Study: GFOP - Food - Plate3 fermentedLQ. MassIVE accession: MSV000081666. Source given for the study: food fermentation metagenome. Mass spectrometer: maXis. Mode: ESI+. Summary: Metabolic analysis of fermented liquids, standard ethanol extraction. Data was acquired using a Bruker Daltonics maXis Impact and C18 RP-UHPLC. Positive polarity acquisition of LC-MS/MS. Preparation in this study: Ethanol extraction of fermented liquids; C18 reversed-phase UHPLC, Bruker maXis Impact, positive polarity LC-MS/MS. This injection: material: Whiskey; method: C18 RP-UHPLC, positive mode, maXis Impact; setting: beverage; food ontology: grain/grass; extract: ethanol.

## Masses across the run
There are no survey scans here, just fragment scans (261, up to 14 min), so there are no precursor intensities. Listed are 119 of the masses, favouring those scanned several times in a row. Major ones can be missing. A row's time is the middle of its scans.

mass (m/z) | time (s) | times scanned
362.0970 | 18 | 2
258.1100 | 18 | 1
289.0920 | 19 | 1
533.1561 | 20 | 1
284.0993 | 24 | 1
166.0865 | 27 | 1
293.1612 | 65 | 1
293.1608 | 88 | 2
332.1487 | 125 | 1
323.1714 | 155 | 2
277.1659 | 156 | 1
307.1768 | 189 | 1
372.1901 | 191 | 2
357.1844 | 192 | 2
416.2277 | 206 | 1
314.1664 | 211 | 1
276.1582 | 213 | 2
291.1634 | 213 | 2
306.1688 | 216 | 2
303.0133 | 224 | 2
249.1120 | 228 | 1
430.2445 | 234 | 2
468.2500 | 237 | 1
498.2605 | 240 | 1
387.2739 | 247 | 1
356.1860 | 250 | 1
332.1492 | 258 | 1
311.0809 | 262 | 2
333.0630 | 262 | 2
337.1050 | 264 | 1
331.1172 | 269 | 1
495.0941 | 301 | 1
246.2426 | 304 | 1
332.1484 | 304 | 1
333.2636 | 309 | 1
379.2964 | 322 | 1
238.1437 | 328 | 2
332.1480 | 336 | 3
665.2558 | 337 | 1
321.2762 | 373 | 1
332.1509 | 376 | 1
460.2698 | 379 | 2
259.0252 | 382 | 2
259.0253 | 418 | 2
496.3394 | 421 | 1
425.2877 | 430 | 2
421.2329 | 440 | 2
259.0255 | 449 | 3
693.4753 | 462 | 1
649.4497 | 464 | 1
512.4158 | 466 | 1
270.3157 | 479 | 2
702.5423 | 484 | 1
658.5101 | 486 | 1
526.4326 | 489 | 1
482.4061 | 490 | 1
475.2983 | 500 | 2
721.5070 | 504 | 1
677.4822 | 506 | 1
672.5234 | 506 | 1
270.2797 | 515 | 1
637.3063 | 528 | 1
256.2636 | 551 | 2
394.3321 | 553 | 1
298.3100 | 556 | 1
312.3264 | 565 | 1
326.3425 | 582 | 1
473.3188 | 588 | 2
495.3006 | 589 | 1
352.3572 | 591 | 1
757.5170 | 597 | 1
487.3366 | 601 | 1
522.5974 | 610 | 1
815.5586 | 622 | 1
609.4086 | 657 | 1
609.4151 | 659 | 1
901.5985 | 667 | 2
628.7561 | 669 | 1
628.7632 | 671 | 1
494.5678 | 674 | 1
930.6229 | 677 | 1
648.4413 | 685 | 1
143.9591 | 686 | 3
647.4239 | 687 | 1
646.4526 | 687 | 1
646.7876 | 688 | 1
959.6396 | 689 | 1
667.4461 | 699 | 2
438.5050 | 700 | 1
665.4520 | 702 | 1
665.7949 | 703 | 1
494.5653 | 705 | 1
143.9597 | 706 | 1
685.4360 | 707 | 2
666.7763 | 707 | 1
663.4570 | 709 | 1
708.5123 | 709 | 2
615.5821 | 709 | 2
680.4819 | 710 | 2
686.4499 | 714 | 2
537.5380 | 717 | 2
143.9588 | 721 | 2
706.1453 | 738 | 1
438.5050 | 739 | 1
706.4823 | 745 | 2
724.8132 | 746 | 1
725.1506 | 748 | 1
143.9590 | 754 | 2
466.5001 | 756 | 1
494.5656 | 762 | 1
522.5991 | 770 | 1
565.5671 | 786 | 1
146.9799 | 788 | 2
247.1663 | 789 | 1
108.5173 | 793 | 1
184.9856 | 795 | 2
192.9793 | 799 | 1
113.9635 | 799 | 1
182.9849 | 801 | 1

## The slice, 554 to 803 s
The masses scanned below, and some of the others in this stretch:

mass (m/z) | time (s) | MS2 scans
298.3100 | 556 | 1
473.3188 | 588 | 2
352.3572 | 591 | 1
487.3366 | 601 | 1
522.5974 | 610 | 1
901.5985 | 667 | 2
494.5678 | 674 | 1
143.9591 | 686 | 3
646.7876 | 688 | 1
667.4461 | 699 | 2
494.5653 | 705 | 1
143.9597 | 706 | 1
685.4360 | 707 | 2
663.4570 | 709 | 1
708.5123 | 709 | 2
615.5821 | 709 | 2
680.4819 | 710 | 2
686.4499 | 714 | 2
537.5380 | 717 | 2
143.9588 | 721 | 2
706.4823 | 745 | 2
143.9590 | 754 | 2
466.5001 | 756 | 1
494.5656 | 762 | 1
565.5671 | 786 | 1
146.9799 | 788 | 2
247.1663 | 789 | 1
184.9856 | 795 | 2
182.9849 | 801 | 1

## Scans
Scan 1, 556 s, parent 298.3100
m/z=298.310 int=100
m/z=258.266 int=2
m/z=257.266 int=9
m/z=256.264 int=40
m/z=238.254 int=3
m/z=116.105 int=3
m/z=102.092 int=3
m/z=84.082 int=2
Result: C19H40NO+; most likely C19H39NO as [M+H]+. No structure assigned. A better scan would help confirm this. Confidence 0.91.
Assigned peaks:
  298.310: precursor
  256.264: C16H34NO+

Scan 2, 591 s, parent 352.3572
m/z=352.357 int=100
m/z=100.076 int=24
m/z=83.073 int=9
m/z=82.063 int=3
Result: Tentative composition C23H46NO+. Confidence 0.51.
Assigned peaks:
  352.357: precursor
  100.076: C5H10NO+

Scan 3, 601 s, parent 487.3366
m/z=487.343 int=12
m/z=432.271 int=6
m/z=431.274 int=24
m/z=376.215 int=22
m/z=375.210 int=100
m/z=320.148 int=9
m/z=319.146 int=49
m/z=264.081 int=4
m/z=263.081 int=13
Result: C30H48O3P+; most likely C30H47O3P as [M+H]+. No structure assigned. Confidence 0.82.
Ranked candidates for C30H47O3P [M+H]+:
  0.13 CCP(=O)(Oc1ccc(C(C)(C)C)cc1C(C)(C)C)Oc1ccc(C(C)(C)C)cc1C(C)(C)C (in silico)
  0.06 bis(2,4-ditert-butylphenyl) ethyl phosphite, CCOP(Oc1ccc(C(C)(C)C)cc1C(C)(C)C)Oc1ccc(C(C)(C)C)cc1C(C)(C)C
  0.04 bis(2,4-ditert-butyl-6-methylphenyl) hydrogen phosphite, Cc1cc(C(C)(C)C)cc(C(C)(C)C)c1OP(O)Oc1c(C)cc(C(C)(C)C)cc1C(C)(C)C
  0.77 other
Assigned peaks:
  375.210: C22H32O3P+
  319.146: C18H24O3P+

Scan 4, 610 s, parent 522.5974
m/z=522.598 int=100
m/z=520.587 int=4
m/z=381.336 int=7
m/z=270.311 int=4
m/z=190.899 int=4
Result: Ion formula C36H76N+; adduct and structure open. A better scan would help confirm this.

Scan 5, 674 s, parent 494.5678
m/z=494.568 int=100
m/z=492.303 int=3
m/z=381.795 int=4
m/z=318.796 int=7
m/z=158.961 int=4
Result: Reads as inorganic or metal-containing ion. Confidence 0.65.

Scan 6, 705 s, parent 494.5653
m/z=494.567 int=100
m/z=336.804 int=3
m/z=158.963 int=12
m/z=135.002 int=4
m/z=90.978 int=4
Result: Reads as inorganic or metal-containing ion. Confidence 0.80.

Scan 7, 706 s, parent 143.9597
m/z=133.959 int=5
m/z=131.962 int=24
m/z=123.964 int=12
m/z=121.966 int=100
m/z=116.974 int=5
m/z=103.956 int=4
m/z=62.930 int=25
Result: Reads as inorganic or metal-containing ion. Confidence 0.80.

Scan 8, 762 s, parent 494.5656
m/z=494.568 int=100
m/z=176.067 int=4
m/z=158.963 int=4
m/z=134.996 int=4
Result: Tentative composition C34H72N+.

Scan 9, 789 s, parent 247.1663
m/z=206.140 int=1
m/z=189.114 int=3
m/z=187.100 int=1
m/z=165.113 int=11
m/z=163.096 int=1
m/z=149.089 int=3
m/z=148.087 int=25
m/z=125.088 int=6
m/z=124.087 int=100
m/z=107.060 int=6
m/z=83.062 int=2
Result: Tentative composition C12H19N6+. Confidence 0.74.
Assigned peaks:
  165.113: C8H13N4+
  148.087: C8H10N3+
  124.087: C6H10N3+
  107.060: C6H7N2+

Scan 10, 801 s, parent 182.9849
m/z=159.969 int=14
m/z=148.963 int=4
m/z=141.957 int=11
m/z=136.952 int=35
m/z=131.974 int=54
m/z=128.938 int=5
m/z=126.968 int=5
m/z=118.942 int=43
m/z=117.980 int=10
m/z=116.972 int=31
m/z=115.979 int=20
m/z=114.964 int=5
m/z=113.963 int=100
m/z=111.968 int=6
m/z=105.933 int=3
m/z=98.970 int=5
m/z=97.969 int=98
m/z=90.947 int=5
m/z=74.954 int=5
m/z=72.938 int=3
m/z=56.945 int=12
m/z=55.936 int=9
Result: Reads as inorganic or metal-containing ion. Confidence 0.80.

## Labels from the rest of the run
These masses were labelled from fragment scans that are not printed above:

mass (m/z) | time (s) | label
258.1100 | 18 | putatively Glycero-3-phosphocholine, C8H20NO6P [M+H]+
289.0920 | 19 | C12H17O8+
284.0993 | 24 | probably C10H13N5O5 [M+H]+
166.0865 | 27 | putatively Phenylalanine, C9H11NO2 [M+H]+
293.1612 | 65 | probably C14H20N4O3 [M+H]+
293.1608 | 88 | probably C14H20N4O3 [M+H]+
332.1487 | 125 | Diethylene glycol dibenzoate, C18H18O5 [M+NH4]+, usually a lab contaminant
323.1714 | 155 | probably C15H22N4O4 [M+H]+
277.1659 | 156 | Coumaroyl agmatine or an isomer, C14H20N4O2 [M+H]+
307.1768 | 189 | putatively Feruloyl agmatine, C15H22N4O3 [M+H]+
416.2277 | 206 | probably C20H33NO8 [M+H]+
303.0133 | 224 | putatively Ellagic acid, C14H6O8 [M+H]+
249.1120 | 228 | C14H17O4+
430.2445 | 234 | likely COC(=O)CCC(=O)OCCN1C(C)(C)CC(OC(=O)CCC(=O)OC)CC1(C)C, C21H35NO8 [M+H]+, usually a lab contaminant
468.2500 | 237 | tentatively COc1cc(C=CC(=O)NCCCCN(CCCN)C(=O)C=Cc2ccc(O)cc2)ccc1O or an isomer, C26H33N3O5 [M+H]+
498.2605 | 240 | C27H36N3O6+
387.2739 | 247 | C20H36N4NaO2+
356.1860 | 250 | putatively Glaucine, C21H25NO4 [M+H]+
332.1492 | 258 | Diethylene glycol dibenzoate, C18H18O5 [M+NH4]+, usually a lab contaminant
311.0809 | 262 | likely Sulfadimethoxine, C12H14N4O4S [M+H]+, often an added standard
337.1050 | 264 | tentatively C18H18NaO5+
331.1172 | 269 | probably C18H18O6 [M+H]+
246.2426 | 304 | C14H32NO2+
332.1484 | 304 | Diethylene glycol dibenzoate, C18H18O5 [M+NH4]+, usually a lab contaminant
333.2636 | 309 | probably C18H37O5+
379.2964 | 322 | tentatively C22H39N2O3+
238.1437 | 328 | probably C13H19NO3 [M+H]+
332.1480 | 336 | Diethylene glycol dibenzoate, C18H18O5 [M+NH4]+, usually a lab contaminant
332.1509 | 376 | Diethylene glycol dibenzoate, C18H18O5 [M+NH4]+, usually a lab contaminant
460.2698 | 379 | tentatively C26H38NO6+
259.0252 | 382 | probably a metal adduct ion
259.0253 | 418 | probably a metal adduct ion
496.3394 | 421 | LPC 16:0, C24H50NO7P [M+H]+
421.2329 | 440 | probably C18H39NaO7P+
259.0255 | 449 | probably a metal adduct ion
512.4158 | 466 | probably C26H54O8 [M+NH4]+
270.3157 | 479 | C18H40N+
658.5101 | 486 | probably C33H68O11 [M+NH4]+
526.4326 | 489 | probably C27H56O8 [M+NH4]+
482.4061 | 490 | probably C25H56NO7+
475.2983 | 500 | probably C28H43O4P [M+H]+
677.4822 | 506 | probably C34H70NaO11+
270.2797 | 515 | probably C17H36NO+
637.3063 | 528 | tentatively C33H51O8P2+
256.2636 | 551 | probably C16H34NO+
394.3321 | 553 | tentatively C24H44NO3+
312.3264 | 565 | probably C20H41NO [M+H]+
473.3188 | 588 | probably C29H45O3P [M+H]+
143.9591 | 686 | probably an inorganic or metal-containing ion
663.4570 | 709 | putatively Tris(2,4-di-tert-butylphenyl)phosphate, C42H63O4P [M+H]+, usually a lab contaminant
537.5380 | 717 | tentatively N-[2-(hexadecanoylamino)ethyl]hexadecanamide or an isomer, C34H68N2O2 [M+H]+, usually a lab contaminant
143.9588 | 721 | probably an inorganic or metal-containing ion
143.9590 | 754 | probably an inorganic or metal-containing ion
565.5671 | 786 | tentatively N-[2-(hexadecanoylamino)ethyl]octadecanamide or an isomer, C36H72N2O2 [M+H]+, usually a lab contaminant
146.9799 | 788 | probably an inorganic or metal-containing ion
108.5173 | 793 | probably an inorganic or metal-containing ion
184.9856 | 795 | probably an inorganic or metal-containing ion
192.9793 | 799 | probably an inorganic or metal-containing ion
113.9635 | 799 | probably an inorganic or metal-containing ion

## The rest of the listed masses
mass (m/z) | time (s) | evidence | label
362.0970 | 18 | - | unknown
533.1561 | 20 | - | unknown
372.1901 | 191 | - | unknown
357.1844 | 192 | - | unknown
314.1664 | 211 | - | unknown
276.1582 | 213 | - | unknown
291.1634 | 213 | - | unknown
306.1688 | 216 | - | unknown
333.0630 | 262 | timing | probably [M+Na]+ of the molecule that gives 311.0809 (likely Sulfadimethoxine), often an added standard
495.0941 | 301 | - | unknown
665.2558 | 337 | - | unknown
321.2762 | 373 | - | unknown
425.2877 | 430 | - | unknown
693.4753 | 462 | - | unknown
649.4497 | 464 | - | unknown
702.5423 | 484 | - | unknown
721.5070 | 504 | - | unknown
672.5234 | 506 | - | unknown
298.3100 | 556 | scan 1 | probably C19H39NO [M+H]+
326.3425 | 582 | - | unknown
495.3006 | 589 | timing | probably [M+Na]+ of the molecule that gives 473.3188 (C29H45O3P)
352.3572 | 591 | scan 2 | tentatively C23H46NO+
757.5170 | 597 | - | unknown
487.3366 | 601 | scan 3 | probably C30H47O3P [M+H]+
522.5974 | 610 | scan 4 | probably C36H76N+
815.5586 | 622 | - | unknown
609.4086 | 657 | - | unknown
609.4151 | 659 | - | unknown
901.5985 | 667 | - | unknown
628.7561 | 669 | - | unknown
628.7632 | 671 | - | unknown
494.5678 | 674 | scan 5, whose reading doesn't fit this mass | unknown
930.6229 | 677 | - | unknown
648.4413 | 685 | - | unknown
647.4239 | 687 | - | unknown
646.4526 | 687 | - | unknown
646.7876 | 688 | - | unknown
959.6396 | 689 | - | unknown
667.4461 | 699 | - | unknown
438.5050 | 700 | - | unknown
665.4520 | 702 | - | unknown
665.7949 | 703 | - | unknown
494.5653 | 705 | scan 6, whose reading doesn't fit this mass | unknown
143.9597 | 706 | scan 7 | probably an inorganic or metal-containing ion
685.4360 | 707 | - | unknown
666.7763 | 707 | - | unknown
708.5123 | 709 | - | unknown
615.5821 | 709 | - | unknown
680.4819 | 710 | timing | probably [M+NH4]+ of the molecule that gives 663.4570 (putatively Tris(2,4-di-tert-butylphenyl)phosphate), usually a lab contaminant
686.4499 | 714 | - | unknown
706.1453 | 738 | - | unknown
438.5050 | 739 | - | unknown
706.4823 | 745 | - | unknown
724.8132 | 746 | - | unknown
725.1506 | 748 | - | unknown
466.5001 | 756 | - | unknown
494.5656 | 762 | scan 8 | tentatively C34H72N+
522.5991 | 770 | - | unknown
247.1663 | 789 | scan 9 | tentatively C12H19N6+
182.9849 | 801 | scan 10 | probably an inorganic or metal-containing ion

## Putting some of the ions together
- At 262 s, 2 masses probably come from one molecule, likely Sulfadimethoxine (C12H14N4O4S), often an added standard: 311.0809 [M+H]+ and 333.0630 [M+Na]+.
- At 588 s, 2 masses probably come from one molecule, C29H45O3P: 473.3188 [M+H]+ and 495.3006 [M+Na]+.
- At 709 s, 2 masses probably come from one molecule, putatively Tris(2,4-di-tert-butylphenyl)phosphate (C42H63O4P), usually a lab contaminant: 663.4570 [M+H]+ and 680.4819 [M+NH4]+.